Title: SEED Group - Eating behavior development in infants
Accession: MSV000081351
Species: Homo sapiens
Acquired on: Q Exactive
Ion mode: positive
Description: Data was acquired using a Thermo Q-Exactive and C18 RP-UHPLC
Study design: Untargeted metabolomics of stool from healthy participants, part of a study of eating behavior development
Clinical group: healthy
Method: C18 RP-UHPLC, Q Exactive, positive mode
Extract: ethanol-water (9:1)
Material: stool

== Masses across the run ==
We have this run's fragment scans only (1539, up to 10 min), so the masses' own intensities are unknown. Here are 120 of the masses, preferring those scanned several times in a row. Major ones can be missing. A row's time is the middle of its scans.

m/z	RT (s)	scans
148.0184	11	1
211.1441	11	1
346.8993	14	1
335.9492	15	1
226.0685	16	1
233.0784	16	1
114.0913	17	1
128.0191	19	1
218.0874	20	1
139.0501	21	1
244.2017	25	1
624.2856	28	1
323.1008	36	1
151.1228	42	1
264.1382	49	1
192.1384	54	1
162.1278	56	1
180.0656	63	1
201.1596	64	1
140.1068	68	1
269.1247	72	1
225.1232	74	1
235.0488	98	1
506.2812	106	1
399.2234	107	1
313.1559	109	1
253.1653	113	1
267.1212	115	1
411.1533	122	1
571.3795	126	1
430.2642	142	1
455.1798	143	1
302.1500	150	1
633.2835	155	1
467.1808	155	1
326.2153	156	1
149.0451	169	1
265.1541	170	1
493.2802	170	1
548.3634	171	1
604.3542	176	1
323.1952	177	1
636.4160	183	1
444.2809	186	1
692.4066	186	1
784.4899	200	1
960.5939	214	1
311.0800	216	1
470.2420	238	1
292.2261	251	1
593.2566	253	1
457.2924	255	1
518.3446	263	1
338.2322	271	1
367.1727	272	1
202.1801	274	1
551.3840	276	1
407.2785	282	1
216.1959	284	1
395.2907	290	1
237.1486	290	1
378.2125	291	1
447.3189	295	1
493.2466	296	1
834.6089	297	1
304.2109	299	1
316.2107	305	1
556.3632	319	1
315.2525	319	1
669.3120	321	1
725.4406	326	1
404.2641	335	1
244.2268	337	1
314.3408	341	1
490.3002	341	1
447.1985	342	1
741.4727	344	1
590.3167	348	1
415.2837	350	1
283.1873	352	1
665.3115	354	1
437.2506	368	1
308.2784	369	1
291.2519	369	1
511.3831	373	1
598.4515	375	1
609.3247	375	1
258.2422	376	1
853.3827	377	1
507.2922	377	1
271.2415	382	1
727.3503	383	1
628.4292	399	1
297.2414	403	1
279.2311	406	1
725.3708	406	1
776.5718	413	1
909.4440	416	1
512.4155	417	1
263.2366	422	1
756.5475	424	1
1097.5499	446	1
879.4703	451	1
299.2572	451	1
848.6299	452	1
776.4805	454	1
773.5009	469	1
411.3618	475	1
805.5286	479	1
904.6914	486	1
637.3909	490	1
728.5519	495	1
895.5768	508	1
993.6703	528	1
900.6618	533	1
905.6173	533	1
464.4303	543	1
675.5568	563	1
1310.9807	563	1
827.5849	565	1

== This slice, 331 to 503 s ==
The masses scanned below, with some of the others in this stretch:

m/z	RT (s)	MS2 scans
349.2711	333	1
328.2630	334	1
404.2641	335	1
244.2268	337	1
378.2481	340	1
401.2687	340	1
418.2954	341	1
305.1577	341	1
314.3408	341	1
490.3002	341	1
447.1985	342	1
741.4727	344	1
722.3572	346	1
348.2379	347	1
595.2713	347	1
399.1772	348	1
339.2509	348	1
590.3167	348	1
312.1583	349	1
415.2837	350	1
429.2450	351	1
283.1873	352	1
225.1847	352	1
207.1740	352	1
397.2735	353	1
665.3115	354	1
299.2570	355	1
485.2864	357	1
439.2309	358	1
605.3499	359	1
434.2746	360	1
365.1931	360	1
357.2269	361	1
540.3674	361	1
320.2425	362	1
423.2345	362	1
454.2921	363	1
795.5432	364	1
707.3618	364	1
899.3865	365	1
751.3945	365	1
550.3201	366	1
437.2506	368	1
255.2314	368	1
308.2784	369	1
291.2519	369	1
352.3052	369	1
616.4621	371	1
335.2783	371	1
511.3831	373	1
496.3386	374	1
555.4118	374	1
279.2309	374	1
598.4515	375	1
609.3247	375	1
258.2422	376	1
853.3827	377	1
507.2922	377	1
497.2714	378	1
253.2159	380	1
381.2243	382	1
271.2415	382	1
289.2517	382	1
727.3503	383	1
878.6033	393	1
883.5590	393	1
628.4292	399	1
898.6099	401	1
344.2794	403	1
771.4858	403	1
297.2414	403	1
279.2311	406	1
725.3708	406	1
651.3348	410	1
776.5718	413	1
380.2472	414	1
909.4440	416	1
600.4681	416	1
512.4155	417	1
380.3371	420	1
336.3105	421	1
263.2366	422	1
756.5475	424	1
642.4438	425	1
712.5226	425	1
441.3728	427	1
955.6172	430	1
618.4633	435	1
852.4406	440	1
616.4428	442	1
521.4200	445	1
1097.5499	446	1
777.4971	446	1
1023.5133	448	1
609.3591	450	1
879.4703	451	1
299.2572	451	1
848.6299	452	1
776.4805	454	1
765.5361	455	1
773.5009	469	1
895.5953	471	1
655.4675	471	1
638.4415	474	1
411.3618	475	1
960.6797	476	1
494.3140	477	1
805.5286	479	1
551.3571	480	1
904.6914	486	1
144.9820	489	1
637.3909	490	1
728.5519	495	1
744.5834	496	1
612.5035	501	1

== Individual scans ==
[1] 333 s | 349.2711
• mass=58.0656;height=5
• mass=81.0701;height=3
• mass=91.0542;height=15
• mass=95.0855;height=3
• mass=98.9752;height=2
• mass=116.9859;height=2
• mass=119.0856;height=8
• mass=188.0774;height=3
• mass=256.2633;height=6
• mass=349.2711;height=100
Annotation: By mass alone: 119.0856 C9H11+, 95.0855 C7H11+, 91.0542 C7H7+, 81.0701 C6H9+, 58.0656 C3H8N+. Possible markers: 91.0542 (benzyl or tropylium).

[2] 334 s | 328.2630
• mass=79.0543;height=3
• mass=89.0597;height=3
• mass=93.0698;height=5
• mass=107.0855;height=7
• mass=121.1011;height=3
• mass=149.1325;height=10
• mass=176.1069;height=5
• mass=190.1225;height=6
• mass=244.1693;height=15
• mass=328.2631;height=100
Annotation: Ion formula probably C22H34NO+. (p = 0.55).
Annotated peaks:
- 79.0543: C6H7+
- 93.0698: C7H9+
- 107.0855: C8H11+
- 121.1011: C9H13+
- 149.1325: C11H17+
- 176.1069: C11H14NO+
- 190.1225: C12H16NO+
- 244.1693: C16H22NO+
- 328.2631: C22H34NO+ (precursor)

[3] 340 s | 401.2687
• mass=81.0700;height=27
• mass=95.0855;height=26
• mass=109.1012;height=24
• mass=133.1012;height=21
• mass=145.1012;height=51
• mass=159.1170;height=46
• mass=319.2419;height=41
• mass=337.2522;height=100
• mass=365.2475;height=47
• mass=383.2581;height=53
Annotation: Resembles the [M+H-H2O]+ spectrum of Gitoxigenin (CC12CCC(O)CC1CCC1C2CCC2(C)C(C3=CC(=O)OC3)C(O)CC12O, m/z 373.2373); the precursor differs by +C2H4. That gives C25H37O4+. The formula is firmer than the structure.
Annotated peaks:
- 81.0700: C6H9+
- 95.0855: C7H11+
- 109.1012: C8H13+
- 145.1012: C11H13+
- 159.1170: C12H15+
- 319.2419: C24H31+
- 337.2522: C24H33O+
- 365.2475: C25H33O2+
- 383.2581: C25H35O3+

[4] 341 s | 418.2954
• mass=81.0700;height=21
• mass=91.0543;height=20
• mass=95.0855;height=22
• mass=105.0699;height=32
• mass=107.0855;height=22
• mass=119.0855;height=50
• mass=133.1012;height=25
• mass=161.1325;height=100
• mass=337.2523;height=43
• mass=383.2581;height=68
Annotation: The ion is C25H40NO4+. (p = 0.98).
Annotated peaks:
- 81.0700: C6H9+
- 91.0543: C7H7+
- 95.0855: C7H11+
- 105.0699: C8H9+
- 107.0855: C8H11+
- 119.0855: C9H11+
- 161.1325: C12H17+
- 337.2523: C24H33O+
- 383.2581: C25H35O3+

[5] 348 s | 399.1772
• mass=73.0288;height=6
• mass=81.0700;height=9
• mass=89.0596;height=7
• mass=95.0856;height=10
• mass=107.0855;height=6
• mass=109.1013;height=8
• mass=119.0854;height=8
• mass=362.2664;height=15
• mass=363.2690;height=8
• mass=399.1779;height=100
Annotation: By mass alone: 119.0854 C9H11+, 109.1013 C8H13+, 107.0855 C8H11+, 95.0856 C7H11+, 89.0596 C4H9O2+, 81.0700 C6H9+, 73.0288 C3H5O2+. Possible markers: 89.0596 (polyethylene glycol unit).

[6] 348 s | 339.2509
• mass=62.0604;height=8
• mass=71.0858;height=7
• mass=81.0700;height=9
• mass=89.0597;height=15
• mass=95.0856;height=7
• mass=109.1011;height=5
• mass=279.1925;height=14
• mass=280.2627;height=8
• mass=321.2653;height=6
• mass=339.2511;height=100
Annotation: C18H36NaO4+; most likely C18H36O4 as [M+Na]+. No structure assigned. (p = 0.94).
Annotated peaks:
- 71.0858: C5H11+
- 81.0700: C6H9+
- 95.0856: C7H11+
- 109.1011: C8H13+
- 279.1925: C15H28NaO3+
- 339.2511: C18H36NaO4+ (precursor)

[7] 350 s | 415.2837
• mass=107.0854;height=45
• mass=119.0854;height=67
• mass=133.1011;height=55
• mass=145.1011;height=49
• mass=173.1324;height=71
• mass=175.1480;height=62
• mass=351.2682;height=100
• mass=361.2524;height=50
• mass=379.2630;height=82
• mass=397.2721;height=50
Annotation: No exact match. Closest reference: Gitoxigenin, CC12CCC(O)CC1CCC1C2CCC2(C)C(C3=CC(=O)OC3)C(O)CC12O ([M+H-H2O]+ 373.2373), shifted by +42.0470 (+C3H6). That gives C26H39O4+. The scaffold is a hypothesis.
Annotated peaks:
- 107.0854: C8H11+
- 119.0854: C9H11+
- 145.1011: C11H13+
- 173.1324: C13H17+
- 175.1480: C13H19+
- 351.2682: C25H35O+
- 361.2524: C26H33O+
- 379.2630: C26H35O2+
- 397.2721: C26H37O3+

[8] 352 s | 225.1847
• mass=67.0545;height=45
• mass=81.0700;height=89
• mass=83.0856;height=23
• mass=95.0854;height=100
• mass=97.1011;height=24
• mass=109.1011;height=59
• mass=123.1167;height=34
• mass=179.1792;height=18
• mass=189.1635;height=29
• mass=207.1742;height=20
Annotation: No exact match. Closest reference: FA 18:2;O ([M+H-H2O]+ 279.2319), shifted by -54.0470 (-C4H6). Ion formula C14H25O2+. Treat the relationship as a lead only.
Annotated peaks:
- 67.0545: C5H7+
- 81.0700: C6H9+
- 83.0856: C6H11+
- 95.0854: C7H11+
- 97.1011: C7H13+
- 109.1011: C8H13+
- 123.1167: C9H15+
- 189.1635: C14H21+
- 207.1742: C14H23O+

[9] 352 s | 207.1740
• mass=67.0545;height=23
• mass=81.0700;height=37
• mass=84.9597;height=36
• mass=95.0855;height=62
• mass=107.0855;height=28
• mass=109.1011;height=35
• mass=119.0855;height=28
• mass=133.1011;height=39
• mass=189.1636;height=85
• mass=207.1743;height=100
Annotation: The ion is C14H23O+. (p = 1.00).
Annotated peaks:
- 67.0545: C5H7+
- 81.0700: C6H9+
- 95.0855: C7H11+
- 107.0855: C8H11+
- 109.1011: C8H13+
- 119.0855: C9H11+
- 189.1636: C14H21+
- 207.1743: C14H23O+ (precursor)

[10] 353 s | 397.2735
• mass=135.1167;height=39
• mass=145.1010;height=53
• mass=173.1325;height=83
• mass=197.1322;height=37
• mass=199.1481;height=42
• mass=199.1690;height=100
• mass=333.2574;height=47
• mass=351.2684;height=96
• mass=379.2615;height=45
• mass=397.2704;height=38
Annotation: The ion is C26H37O3+. (p = 0.99).
Annotated peaks:
- 135.1167: C10H15+
- 145.1010: C11H13+
- 173.1325: C13H17+
- 197.1322: C15H17+
- 199.1481: C15H19+
- 199.1690: C12H23O2+
- 333.2574: C25H33+
- 351.2684: C25H35O+
- 379.2615: C26H35O2+
- 397.2704: C26H37O3+ (precursor)

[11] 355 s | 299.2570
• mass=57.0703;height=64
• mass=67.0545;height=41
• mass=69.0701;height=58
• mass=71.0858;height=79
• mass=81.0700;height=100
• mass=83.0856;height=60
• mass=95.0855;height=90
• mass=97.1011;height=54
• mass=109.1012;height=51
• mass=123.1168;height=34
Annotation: The ion is C18H35O3+. (p = 1.00).
Annotated peaks:
- 57.0703: C4H9+
- 67.0545: C5H7+
- 69.0701: C5H9+
- 71.0858: C5H11+
- 81.0700: C6H9+
- 83.0856: C6H11+
- 95.0855: C7H11+
- 97.1011: C7H13+
- 109.1012: C8H13+
- 123.1168: C9H15+

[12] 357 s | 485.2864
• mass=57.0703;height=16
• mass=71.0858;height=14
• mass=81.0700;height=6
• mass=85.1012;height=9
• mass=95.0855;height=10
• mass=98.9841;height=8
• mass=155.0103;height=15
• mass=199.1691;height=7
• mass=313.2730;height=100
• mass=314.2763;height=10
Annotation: Tentative: LPG 16:0 (C22H45O9P, [M+H]+). The spectrum gives chain length, not branching or attachment site.
Annotated peaks:
- 155.0103: C3H8O5P+
- 313.2730: C19H37O3+

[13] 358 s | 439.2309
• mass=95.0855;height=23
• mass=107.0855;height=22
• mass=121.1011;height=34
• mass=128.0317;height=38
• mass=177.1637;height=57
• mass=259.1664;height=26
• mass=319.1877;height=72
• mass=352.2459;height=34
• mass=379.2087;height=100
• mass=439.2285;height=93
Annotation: C21H36NaO8+; most likely C21H36O8 as [M+Na]+. No structure assigned. (p = 0.97). Likely class: Carboxylic acids and derivatives.
Annotated peaks:
- 95.0855: C7H11+
- 107.0855: C8H11+
- 121.1011: C9H13+
- 177.1637: C13H21+
- 259.1664: C15H24NaO2+
- 319.1877: C17H28NaO4+
- 379.2087: C19H32NaO6+
- 439.2285: C21H36NaO8+ (precursor)

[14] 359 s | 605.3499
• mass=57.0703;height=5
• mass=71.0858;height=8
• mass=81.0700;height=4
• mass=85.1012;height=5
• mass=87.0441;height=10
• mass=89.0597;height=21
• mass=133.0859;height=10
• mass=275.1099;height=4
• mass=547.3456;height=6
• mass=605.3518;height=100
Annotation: C28H54NaO12+; most likely C28H54O12 as [M+Na]+. No structure assigned. (p = 0.93).
Annotated peaks:
- 57.0703: C4H9+
- 71.0858: C5H11+
- 81.0700: C6H9+
- 85.1012: C6H13+
- 87.0441: C4H7O2+
- 89.0597: C4H9O2+
- 275.1099: C10H20NaO7+
- 605.3518: C28H54NaO12+ (precursor)
Candidates for C28H54O12 [M+Na]+, with the chance of each:
- 0.43 CCCCCCCCCC(=O)OCCOCCOCCOCCOCCOCCOCCOCCOCC(=O)O
- 0.57 something else

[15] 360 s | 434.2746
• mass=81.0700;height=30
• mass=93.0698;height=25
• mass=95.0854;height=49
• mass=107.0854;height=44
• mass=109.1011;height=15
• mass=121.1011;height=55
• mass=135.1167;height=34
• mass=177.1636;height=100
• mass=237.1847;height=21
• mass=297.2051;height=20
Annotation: Appears at about the same time as scan 13, and together they fit one molecule, C21H36O8, as [M+Na]+ there and [M+NH4]+ here. The ion is then C21H40NO8+.
Annotated peaks:
- 81.0700: C6H9+
- 93.0698: C7H9+
- 95.0854: C7H11+
- 107.0854: C8H11+
- 109.1011: C8H13+
- 121.1011: C9H13+
- 135.1167: C10H15+
- 177.1636: C13H21+
- 237.1847: C15H25O2+
- 297.2051: C17H29O4+

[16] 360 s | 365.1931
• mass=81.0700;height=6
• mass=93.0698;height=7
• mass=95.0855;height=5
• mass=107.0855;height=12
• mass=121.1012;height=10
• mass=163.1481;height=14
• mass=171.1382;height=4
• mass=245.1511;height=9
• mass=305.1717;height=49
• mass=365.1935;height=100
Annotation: C18H30NaO6+; most likely C18H30O6 as [M+Na]+. No structure assigned. (p = 0.99).
Annotated peaks:
- 81.0700: C6H9+
- 93.0698: C7H9+
- 95.0855: C7H11+
- 107.0855: C8H11+
- 121.1012: C9H13+
- 163.1481: C12H19+
- 171.1382: C10H19O2+
- 245.1511: C14H22NaO2+
- 305.1717: C16H26NaO4+
- 365.1935: C18H30NaO6+ (precursor)
Candidates for C18H30O6 [M+Na]+, with the chance of each:
- 0.20 (5,9-diacetyloxycyclododecyl) acetate, CC(=O)OC1CCCC(OC(C)=O)CCCC(OC(C)=O)CCC1
- 0.05 (1,1-diacetyloxy-2-ethenyldecyl) acetate, C=CC(CCCCCCCC)C(OC(C)=O)(OC(C)=O)OC(C)=O
- 0.75 something else

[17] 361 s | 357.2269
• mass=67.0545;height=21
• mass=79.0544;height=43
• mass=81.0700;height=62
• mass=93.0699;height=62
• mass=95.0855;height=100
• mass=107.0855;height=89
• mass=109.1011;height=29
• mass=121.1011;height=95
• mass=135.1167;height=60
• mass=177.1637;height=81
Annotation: C19H33O6+; most likely C19H32O6 as [M+H]+. No structure assigned. (p = 0.98).
Annotated peaks:
- 67.0545: C5H7+
- 79.0544: C6H7+
- 81.0700: C6H9+
- 93.0699: C7H9+
- 95.0855: C7H11+
- 107.0855: C8H11+
- 109.1011: C8H13+
- 121.1011: C9H13+
- 135.1167: C10H15+
- 177.1637: C13H21+

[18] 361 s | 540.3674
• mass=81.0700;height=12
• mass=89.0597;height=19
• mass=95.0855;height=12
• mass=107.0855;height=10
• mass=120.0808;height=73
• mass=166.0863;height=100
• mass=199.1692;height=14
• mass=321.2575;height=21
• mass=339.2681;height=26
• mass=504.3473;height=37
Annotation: Phe-DCA, C33H49NO5, [M+H]+, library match (level 2). SMILES CC(CCC(=O)NC(Cc1ccccc1)C(=O)O)C1CCC2C3CCC4CC(O)CCC4(C)C3CC(O)C12C Could also be Phenylalanine conjugated chenodeoxycholic acid (CC(CCC(=O)NC(Cc1ccccc1)C(=O)O)C1CCC2C3C(O)CC4CC(O)CCC4(C)C3CCC12C).
Annotated peaks:
- 81.0700: C6H9+
- 95.0855: C7H11+
- 107.0855: C8H11+
- 120.0808: C8H10N+
- 166.0863: C9H12NO2+
- 321.2575: C24H33+
- 339.2681: C24H35O+
- 504.3473: C33H46NO3+

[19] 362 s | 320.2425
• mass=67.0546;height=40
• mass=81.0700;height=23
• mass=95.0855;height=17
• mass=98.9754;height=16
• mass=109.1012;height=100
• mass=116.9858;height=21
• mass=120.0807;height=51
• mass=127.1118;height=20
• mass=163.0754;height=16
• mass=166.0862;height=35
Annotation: The ion is C16H34NO5+. (p = 0.97).
Annotated peaks:
- 67.0546: C5H7+
- 81.0700: C6H9+
- 95.0855: C7H11+
- 109.1012: C8H13+
- 127.1118: C8H15O+
- 163.0754: C10H11O2+
- 166.0862: C9H12NO2+

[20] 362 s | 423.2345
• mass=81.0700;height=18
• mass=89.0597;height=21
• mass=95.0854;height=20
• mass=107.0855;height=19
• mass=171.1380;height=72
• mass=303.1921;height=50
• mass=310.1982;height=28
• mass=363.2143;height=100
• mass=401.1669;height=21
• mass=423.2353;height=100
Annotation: C21H36NaO7+; most likely C21H36O7 as [M+Na]+. No structure assigned. (p = 0.98).
Annotated peaks:
- 81.0700: C6H9+
- 89.0597: C4H9O2+
- 95.0854: C7H11+
- 107.0855: C8H11+
- 171.1380: C10H19O2+
- 303.1921: C17H28NaO3+
- 363.2143: C19H32NaO5+
- 423.2353: C21H36NaO7+ (precursor)

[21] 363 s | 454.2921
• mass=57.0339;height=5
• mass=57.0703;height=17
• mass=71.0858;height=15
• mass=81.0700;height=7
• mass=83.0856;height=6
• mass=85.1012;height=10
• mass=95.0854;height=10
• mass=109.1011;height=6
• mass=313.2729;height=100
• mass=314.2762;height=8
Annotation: Lipid: LPE 16:0 (C21H44NO7P, [M+H]+).
Annotated peaks:
- 57.0339: C3H5O+
- 57.0703: C4H9+
- 71.0858: C5H11+
- 81.0700: C6H9+
- 83.0856: C6H11+
- 85.1012: C6H13+
- 95.0854: C7H11+
- 109.1011: C8H13+
- 313.2729: C19H37O3+

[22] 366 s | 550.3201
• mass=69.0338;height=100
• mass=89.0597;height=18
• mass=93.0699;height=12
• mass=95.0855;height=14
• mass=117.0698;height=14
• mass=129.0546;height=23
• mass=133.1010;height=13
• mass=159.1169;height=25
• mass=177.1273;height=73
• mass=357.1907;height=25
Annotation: C26H48NO11+; most likely C26H44O11 as [M+NH4]+. No structure assigned. (p = 0.94).
Annotated peaks:
- 69.0338: C4H5O+
- 89.0597: C4H9O2+
- 93.0699: C7H9+
- 95.0855: C7H11+
- 117.0698: C9H9+
- 129.0546: C6H9O3+
- 159.1169: C12H15+
- 177.1273: C12H17O+
- 357.1907: C18H29O7+

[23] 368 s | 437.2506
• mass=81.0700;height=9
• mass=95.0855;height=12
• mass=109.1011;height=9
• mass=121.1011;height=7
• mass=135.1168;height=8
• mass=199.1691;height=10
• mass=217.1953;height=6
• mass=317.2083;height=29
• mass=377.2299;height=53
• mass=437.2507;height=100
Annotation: C22H38NaO7+; most likely C22H38O7 as [M+Na]+. No structure assigned. (p = 0.97).
Annotated peaks:
- 81.0700: C6H9+
- 95.0855: C7H11+
- 109.1011: C8H13+
- 121.1011: C9H13+
- 135.1168: C10H15+
- 199.1691: C12H23O2+
- 217.1953: C16H25+
- 317.2083: C18H30NaO3+
- 377.2299: C20H34NaO5+
- 437.2507: C22H38NaO7+ (precursor)

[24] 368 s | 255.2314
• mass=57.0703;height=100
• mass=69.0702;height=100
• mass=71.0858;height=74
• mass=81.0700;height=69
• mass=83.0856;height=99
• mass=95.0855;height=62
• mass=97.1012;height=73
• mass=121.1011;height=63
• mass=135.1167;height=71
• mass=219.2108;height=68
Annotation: The ion is C16H31O2+. (p = 1.00). Likely class: Fatty Acyls.
Annotated peaks:
- 57.0703: C4H9+
- 69.0702: C5H9+
- 71.0858: C5H11+
- 81.0700: C6H9+
- 83.0856: C6H11+
- 95.0855: C7H11+
- 97.1012: C7H13+
- 121.1011: C9H13+
- 135.1167: C10H15+
- 219.2108: C16H27+

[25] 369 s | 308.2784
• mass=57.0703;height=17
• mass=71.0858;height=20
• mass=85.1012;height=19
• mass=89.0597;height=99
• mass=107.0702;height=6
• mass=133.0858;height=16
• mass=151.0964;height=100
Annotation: C16H38NO4+; most likely C16H34O4 as [M+NH4]+. No structure assigned. (p = 0.97). Likely class: Organooxygen compounds.
Annotated peaks:
- 57.0703: C4H9+
- 71.0858: C5H11+
- 85.1012: C6H13+
- 107.0702: C4H11O3+
- 151.0964: C6H15O4+
Candidates for C16H34O4 [M+NH4]+, with the chance of each:
- 0.49 2-[2-(2-decoxyethoxy)ethoxy]ethanol, CCCCCCCCCCOCCOCCOCCO
- 0.14 2-[2-[2-(8-methylnonoxy)ethoxy]ethoxy]ethanol, CC(C)CCCCCCCOCCOCCOCCO
- 0.06 2-[2-[2-(3-methylnonoxy)ethoxy]ethoxy]ethanol, CCCCCCC(C)CCOCCOCCOCCO
- 0.04 2-[2-[2-(7-methylnonoxy)ethoxy]ethoxy]ethanol, CCC(C)CCCCCCOCCOCCOCCO
- 0.27 something else

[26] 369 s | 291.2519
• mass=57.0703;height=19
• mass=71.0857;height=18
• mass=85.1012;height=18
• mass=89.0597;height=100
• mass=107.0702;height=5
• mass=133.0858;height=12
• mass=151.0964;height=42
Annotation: Appears at about the same time as scan 25, and together they fit one molecule, C16H34O4, as [M+NH4]+ there and [M+H]+ here. Tentatively 2-[2-(2-decoxyethoxy)ethoxy]ethanol, CCCCCCCCCCOCCOCCOCCO or a related isomer (C16H34O4, [M+H]+). (p = 0.70). Likely class: Organooxygen compounds.
Annotated peaks:
- 57.0703: C4H9+
- 71.0857: C5H11+
- 85.1012: C6H13+
- 107.0702: C4H11O3+
- 151.0964: C6H15O4+

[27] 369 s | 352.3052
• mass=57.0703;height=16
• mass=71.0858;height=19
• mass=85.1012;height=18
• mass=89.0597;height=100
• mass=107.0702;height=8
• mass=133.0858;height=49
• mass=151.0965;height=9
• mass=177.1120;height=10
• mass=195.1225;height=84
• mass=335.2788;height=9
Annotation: C18H42NO5+; most likely C18H38O5 as [M+NH4]+. No structure assigned. (p = 0.96). Likely class: Organooxygen compounds.
Annotated peaks:
- 57.0703: C4H9+
- 71.0858: C5H11+
- 85.1012: C6H13+
- 107.0702: C4H11O3+
- 151.0965: C6H15O4+
- 195.1225: C8H19O5+
- 335.2788: C18H39O5+
Candidates for C18H38O5 [M+NH4]+, with the chance of each:
- 0.37 2-[2-[2-(2-decoxyethoxy)ethoxy]ethoxy]ethanol, CCCCCCCCCCOCCOCCOCCOCCO
- 0.05 2-[2-[2-[2-(8-methylnonoxy)ethoxy]ethoxy]ethoxy]ethanol, CC(C)CCCCCCCOCCOCCOCCOCCO
- 0.58 something else

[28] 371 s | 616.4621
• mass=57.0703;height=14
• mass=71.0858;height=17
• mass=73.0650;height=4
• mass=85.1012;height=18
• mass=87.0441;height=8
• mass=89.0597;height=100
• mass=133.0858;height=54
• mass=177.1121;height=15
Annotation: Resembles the [M+NH4]+ spectrum of Polidocanol (CCCCCCCCCCCCOCCOCCOCCOCCOCCOCCOCCOCCOCCO, m/z 600.4681); the precursor differs by +O. That gives C30H62O11 ([M+NH4]+). Likely change: an extra oxygen (hydroxylated or oxidized form). The scaffold is a hypothesis.
Annotated peaks:
- 57.0703: C4H9+
- 71.0858: C5H11+
- 73.0650: C4H9O+
- 85.1012: C6H13+
- 87.0441: C4H7O2+
- 89.0597: C4H9O2+
- 177.1121: C8H17O4+

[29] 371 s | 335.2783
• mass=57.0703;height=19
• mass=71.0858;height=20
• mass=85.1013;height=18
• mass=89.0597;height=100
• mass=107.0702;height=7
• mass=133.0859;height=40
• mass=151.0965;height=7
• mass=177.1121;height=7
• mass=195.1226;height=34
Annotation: Elutes with scan 27, and the two masses fit one molecule, C18H38O5, as [M+NH4]+ there and [M+H]+ here. Tentatively 2-[2-[2-(2-decoxyethoxy)ethoxy]ethoxy]ethanol, CCCCCCCCCCOCCOCCOCCOCCO or a related isomer (C18H38O5, [M+H]+). (p = 0.70).
Annotated peaks:
- 57.0703: C4H9+
- 71.0858: C5H11+
- 85.1013: C6H13+
- 107.0702: C4H11O3+
- 151.0965: C6H15O4+
- 195.1226: C8H19O5+

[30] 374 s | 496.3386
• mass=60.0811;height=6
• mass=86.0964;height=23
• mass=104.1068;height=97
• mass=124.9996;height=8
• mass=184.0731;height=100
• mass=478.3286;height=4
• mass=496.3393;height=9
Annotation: Fragments are those of a lysophosphatidylcholine. Mass fits LPC 16:0, C24H50NO7P, as [M+H]+.
Annotated peaks:
- 60.0811: C3H10N+
- 86.0964: C5H12N+
- 104.1068: C5H14NO+
- 124.9996: C2H6O4P+
- 184.0731: C5H15NO4P+
- 478.3286: C24H49NO6P+
- 496.3393: C24H51NO7P+ (precursor)

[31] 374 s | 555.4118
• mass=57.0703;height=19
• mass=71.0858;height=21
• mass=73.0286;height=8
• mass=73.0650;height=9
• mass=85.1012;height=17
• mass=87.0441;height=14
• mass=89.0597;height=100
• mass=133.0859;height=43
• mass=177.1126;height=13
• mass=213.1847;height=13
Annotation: C28H59O10+; most likely C28H58O10 as [M+H]+. No structure assigned. (p = 0.94).
Annotated peaks:
- 57.0703: C4H9+
- 71.0858: C5H11+
- 73.0286: C3H5O2+
- 73.0650: C4H9O+
- 85.1012: C6H13+
- 87.0441: C4H7O2+
- 89.0597: C4H9O2+
- 177.1126: C8H17O4+
- 213.1847: C13H25O2+
Candidates for C28H58O10 [M+H]+, with the chance of each:
- 0.52 CCCCCCCCCCOCCOCCOCCOCCOCCOCCOCCOCCOCCO
- 0.06 CC(C)CCCCCCCOCCOCCOCCOCCOCCOCCOCCOCCOCCO
- 0.42 something else

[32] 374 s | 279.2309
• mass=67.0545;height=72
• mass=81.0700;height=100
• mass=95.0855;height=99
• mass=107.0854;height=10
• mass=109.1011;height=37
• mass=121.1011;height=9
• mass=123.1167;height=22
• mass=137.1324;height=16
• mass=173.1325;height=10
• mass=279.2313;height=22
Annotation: The ion is C18H31O2+. (p = 1.00). Likely class: Fatty Acyls.
Annotated peaks:
- 67.0545: C5H7+
- 81.0700: C6H9+
- 95.0855: C7H11+
- 107.0854: C8H11+
- 109.1011: C8H13+
- 121.1011: C9H13+
- 123.1167: C9H15+
- 137.1324: C10H17+
- 279.2313: C18H31O2+ (precursor)

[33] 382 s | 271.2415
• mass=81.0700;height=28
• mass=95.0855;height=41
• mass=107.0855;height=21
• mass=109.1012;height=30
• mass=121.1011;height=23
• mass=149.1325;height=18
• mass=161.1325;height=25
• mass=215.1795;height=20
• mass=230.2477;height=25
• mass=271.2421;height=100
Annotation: The ion is C20H31+. (p = 1.00).
Annotated peaks:
- 81.0700: C6H9+
- 95.0855: C7H11+
- 107.0855: C8H11+
- 109.1012: C8H13+
- 121.1011: C9H13+
- 149.1325: C11H17+
- 161.1325: C12H17+
- 215.1795: C16H23+
- 271.2421: C20H31+ (precursor)

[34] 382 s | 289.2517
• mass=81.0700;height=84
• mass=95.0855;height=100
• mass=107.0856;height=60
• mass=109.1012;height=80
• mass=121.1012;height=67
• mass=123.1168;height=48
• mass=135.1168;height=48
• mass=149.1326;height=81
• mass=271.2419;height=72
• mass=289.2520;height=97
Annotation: The ion is C20H33O+. (p = 1.00).
Annotated peaks:
- 81.0700: C6H9+
- 95.0855: C7H11+
- 107.0856: C8H11+
- 109.1012: C8H13+
- 121.1012: C9H13+
- 123.1168: C9H15+
- 135.1168: C10H15+
- 149.1326: C11H17+
- 271.2419: C20H31+
- 289.2520: C20H33O+ (precursor)

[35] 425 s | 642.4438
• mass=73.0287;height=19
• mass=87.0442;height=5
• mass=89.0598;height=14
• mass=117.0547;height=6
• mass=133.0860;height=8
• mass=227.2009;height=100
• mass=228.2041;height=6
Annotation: C31H64NO12+; most likely C31H60O12 as [M+NH4]+. No structure assigned. (p = 0.99). Likely class: Carboxylic acids and derivatives.
Annotated peaks:
- 73.0287: C3H5O2+
- 87.0442: C4H7O2+
- 89.0598: C4H9O2+
- 117.0547: C5H9O3+
- 227.2009: C14H27O2+
Candidates for C31H60O12 [M+NH4]+, with the chance of each:
- 0.49 CCCCCCCCCCCC(=O)OCCOCCOCCOCCOCCOCCOCCOCCOCCC(=O)O
- 0.25 CCCCCCCCCCCC(=O)OCCOCCOCCOCCOCCOCCOCCOCCOCC(=O)OC
- 0.26 something else

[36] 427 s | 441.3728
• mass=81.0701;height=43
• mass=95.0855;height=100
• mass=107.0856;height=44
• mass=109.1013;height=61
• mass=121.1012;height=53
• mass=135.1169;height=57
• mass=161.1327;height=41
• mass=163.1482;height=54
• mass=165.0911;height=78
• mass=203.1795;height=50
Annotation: C30H48O2, seen as [M+H]+. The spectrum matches Soyaspongenol C, CC1(C)C=CC2(C)CCC3(C)C(=CCC4C5(C)CCC(O)C(C)(CO)C5CCC43C)C2C1 (MSI level 2).
Annotated peaks:
- 81.0701: C6H9+
- 95.0855: C7H11+
- 107.0856: C8H11+
- 109.1013: C8H13+
- 121.1012: C9H13+
- 135.1169: C10H15+
- 161.1327: C12H17+
- 163.1482: C12H19+
- 203.1795: C15H23+

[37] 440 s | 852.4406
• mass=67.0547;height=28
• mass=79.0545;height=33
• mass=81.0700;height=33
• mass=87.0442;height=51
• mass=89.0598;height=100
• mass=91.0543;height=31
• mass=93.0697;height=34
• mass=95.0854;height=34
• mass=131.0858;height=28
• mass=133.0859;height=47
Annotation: By mass alone: 131.0858 C10H11+, 95.0854 C7H11+, 93.0697 C7H9+, 91.0543 C7H7+, 89.0598 C4H9O2+, 87.0442 C4H7O2+, 81.0700 C6H9+, 79.0545 C6H7+, 67.0547 C5H7+. Possible markers: 91.0543 (benzyl or tropylium), 89.0598 (polyethylene glycol unit).

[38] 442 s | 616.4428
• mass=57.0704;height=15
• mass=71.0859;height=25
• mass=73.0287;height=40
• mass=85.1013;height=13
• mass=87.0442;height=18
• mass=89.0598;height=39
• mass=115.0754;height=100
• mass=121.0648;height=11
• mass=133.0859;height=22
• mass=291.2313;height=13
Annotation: Formula only (level 4): ion C33H62NO9+; adduct uncertain.
Annotated peaks:
- 57.0704: C4H9+
- 71.0859: C5H11+
- 73.0287: C3H5O2+
- 85.1013: C6H13+
- 87.0442: C4H7O2+
- 115.0754: C6H11O2+
- 121.0648: C8H9O+
- 291.2313: C19H31O2+

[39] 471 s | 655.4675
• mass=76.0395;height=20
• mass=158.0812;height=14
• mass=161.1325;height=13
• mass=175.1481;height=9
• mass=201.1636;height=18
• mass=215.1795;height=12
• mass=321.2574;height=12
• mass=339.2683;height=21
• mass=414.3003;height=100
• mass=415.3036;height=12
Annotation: C39H63N2O6+; most likely C39H59NO6 as [M+NH4]+. No structure assigned. (p = 0.79). Likely class: Steroids and steroid derivatives.
Annotated peaks:
- 76.0395: C2H6NO2+
- 158.0812: C7H12NO3+
- 161.1325: C12H17+
- 175.1481: C13H19+
- 201.1636: C15H21+
- 215.1795: C16H23+
- 321.2574: C24H33+
- 339.2683: C24H35O+
- 414.3003: C26H40NO3+
Candidates for C39H59NO6 [M+NH4]+, with the chance of each:
- 0.10 CC(C)Cc1ccc(C(C)C(=O)OC2CCC3(C)C(C2)CC(O)C2C3CCC3(C)C(C(C)CCC(=O)NCC(=O)O)CCC23)cc1 (in silico)
- 0.04 CC(C)Cc1ccc(C(C)C(=O)OC2CC3CC(O)CCC3(C)C3CCC4(C)C(C(C)CCC(=O)NCC(=O)O)CCC4C23)cc1 (in silico)
- 0.86 something else

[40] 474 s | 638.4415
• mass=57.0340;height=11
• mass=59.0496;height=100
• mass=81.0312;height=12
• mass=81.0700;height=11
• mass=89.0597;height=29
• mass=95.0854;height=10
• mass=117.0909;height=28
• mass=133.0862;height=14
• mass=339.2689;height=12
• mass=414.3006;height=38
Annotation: Comes out with scan 39, and together they fit one molecule, C39H59NO6, as [M+NH4]+ there and [M+H]+ here. The ion is then C39H60NO6+.
Annotated peaks:
- 57.0340: C3H5O+
- 59.0496: C3H7O+
- 81.0700: C6H9+
- 95.0854: C7H11+
- 117.0909: C6H13O2+
- 339.2689: C24H35O+
- 414.3006: C26H40NO3+

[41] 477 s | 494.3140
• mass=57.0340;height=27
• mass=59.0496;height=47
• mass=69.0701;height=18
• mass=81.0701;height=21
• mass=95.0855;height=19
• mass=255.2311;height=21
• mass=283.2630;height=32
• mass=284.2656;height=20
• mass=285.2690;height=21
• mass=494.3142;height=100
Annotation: By mass alone: 95.0855 C7H11+, 81.0701 C6H9+, 69.0701 C5H9+, 59.0496 C3H7O+, 57.0340 C3H5O+.

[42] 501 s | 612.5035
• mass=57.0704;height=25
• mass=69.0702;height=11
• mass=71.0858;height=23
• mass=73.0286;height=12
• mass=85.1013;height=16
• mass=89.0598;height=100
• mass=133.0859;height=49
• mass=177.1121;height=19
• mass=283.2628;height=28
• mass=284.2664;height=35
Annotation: C32H70NO9+; most likely C32H66O9 as [M+NH4]+. No structure assigned. (p = 0.92).
Annotated peaks:
- 57.0704: C4H9+
- 69.0702: C5H9+
- 71.0858: C5H11+
- 73.0286: C3H5O2+
- 85.1013: C6H13+
- 283.2628: C18H35O2+
Candidates for C32H66O9 [M+NH4]+, with the chance of each:
- 0.43 CCCCCCCCCCCCCCCCOCCOCCOCCOCCOCCOCCOCCOCCO
- 0.57 something else

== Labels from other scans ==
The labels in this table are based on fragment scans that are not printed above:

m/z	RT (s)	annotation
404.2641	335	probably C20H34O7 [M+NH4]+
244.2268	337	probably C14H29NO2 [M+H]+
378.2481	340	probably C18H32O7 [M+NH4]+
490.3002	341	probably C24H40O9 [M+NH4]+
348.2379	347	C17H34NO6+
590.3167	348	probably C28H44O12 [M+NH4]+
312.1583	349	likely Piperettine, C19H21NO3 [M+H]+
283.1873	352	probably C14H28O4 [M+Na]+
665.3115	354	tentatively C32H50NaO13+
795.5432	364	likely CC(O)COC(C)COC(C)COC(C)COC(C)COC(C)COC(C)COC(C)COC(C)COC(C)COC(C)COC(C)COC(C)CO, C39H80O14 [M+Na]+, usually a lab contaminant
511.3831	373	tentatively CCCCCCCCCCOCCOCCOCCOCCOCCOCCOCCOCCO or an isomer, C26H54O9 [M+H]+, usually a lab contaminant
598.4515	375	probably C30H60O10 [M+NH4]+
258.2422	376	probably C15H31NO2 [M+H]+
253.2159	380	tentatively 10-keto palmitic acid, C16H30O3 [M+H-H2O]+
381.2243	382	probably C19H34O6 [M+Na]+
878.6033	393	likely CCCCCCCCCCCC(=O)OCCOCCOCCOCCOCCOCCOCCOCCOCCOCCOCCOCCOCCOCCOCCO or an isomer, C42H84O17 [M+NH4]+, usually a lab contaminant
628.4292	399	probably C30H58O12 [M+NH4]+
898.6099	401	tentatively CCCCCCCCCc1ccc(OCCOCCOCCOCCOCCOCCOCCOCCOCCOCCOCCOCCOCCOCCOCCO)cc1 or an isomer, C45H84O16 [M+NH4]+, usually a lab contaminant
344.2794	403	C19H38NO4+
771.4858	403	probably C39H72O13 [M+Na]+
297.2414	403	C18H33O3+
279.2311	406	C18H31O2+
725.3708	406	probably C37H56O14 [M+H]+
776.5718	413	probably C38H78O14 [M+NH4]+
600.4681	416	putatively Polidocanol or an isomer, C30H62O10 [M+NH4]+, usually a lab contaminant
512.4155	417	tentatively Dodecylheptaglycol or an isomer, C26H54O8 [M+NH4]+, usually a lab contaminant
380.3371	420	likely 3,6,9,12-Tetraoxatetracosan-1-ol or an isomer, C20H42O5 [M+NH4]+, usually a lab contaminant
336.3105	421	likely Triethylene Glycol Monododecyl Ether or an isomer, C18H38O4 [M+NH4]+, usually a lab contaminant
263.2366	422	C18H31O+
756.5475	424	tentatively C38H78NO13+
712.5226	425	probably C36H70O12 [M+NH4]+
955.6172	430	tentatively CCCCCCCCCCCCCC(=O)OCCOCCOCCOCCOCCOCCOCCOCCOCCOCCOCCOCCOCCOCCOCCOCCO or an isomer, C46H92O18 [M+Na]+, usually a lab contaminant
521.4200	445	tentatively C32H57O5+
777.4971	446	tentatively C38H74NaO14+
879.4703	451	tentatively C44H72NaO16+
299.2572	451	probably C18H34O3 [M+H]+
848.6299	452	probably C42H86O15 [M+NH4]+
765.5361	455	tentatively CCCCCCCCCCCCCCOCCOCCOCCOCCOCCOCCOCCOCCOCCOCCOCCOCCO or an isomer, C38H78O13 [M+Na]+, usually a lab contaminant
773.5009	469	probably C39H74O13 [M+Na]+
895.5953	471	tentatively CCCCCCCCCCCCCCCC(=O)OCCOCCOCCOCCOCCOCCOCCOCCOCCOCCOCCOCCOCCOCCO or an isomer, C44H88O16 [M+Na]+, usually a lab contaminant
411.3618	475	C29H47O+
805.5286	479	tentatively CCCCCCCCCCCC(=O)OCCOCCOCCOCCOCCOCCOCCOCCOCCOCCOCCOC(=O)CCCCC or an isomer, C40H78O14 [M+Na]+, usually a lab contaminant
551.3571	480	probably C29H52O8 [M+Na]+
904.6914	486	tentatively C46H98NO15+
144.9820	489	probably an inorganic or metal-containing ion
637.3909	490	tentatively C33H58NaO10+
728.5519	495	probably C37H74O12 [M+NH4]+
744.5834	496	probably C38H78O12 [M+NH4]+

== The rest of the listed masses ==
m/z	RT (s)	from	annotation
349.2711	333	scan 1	no label
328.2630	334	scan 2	tentatively C22H34NO+
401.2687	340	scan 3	C25H37O4+
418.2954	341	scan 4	C25H40NO4+
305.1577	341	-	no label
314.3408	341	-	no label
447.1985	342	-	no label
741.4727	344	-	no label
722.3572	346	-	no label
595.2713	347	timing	probably [M+Na]+ of the molecule that gives 590.3167 (C28H44O12)
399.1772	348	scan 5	no label
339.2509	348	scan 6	probably C18H36O4 [M+Na]+
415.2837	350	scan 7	C26H39O4+
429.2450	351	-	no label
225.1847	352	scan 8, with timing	probably [M+H-2H2O]+ of the molecule that gives 283.1873 (C14H28O4)
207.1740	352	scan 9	C14H23O+
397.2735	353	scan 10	C26H37O3+
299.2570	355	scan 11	C18H35O3+
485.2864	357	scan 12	tentatively LPG 16:0 or an isomer, C22H45O9P [M+H]+
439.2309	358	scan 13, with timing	probably [M+Na]+ of the molecule that gives 434.2746 (C21H36O8)
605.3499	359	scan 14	probably C28H54O12 [M+Na]+
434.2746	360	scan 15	probably C21H36O8 [M+NH4]+
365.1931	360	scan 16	probably C18H30O6 [M+Na]+
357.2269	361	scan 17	probably C19H32O6 [M+H]+
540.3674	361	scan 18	putatively Phe-DCA or an isomer, C33H49NO5 [M+H]+
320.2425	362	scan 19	C16H34NO5+
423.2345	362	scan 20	probably C21H36O7 [M+Na]+
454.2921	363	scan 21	LPE 16:0, C21H44NO7P [M+H]+
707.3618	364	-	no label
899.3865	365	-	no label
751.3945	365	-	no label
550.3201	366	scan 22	probably C26H44O11 [M+NH4]+
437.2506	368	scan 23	probably C22H38O7 [M+Na]+
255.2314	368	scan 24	C16H31O2+
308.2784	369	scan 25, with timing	probably [M+NH4]+ of the molecule that gives 291.2519 (tentatively 2-[2-(2-decoxyethoxy)ethoxy]ethanol or an isomer), usually a lab contaminant
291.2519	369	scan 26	tentatively 2-[2-(2-decoxyethoxy)ethoxy]ethanol or an isomer, C16H34O4 [M+H]+, usually a lab contaminant
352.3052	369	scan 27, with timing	probably [M+NH4]+ of the molecule that gives 335.2783 (C18H38O5), usually a lab contaminant
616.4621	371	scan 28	probably C30H62O11 [M+NH4]+, in a PEG-type series, so probably a contaminant
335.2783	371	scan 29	tentatively 2-[2-[2-(2-decoxyethoxy)ethoxy]ethoxy]ethanol or an isomer, C18H38O5 [M+H]+, usually a lab contaminant
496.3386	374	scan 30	LPC 16:0, C24H50NO7P [M+H]+
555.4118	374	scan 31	probably C28H58O10 [M+H]+
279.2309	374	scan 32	C18H31O2+
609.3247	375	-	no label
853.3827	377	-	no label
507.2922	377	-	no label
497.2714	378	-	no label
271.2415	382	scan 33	C20H31+
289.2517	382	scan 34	C20H33O+
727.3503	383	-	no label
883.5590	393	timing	probably [M+Na]+ of the molecule that gives 878.6033 (C42H84O17), usually a lab contaminant
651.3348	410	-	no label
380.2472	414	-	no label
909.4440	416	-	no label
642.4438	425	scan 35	probably C31H60O12 [M+NH4]+
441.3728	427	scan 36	putatively Soyaspongenol C, C30H48O2 [M+H]+
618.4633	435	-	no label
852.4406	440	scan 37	no label
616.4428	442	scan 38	C33H62NO9+
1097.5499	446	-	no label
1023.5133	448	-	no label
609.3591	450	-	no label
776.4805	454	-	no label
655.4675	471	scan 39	probably C39H59NO6 [M+NH4]+
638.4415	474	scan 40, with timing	probably [M+H]+ of the molecule that gives 655.4675 (C39H59NO6)
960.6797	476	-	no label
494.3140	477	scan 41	no label
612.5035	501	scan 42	probably C32H66O9 [M+NH4]+

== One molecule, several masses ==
- At 348 s, 2 masses probably come from one molecule, C28H44O12: 590.3167 [M+NH4]+ and 595.2713 [M+Na]+.
- At 352 s, 2 masses probably come from one molecule, C14H28O4: 283.1873 [M+Na]+ and 225.1847 [M+H-2H2O]+.
- At 360 s, 2 masses probably come from one molecule, C21H36O8: 434.2746 [M+NH4]+ and 439.2309 [M+Na]+.
- At 369 s, 2 masses probably come from one molecule, tentatively 2-[2-(2-decoxyethoxy)ethoxy]ethanol or an isomer (C16H34O4), usually a lab contaminant: 291.2519 [M+H]+ and 308.2784 [M+NH4]+.
- At 371 s, 2 masses probably come from one molecule, tentatively 2-[2-[2-(2-decoxyethoxy)ethoxy]ethoxy]ethanol or an isomer (C18H38O5), usually a lab contaminant: 335.2783 [M+H]+ and 352.3052 [M+NH4]+.
- At 393 s, 2 masses probably come from one molecule, likely CCCCCCCCCCCC(=O)OCCOCCOCCOCCOCCOCCOCCOCCOCCOCCOCCOCCOCCOCCOCCO or an isomer (C42H84O17), usually a lab contaminant: 878.6033 [M+NH4]+ and 883.5590 [M+Na]+.
- At 471 s, 2 masses probably come from one molecule, C39H59NO6: 655.4675 [M+NH4]+ and 638.4415 [M+H]+.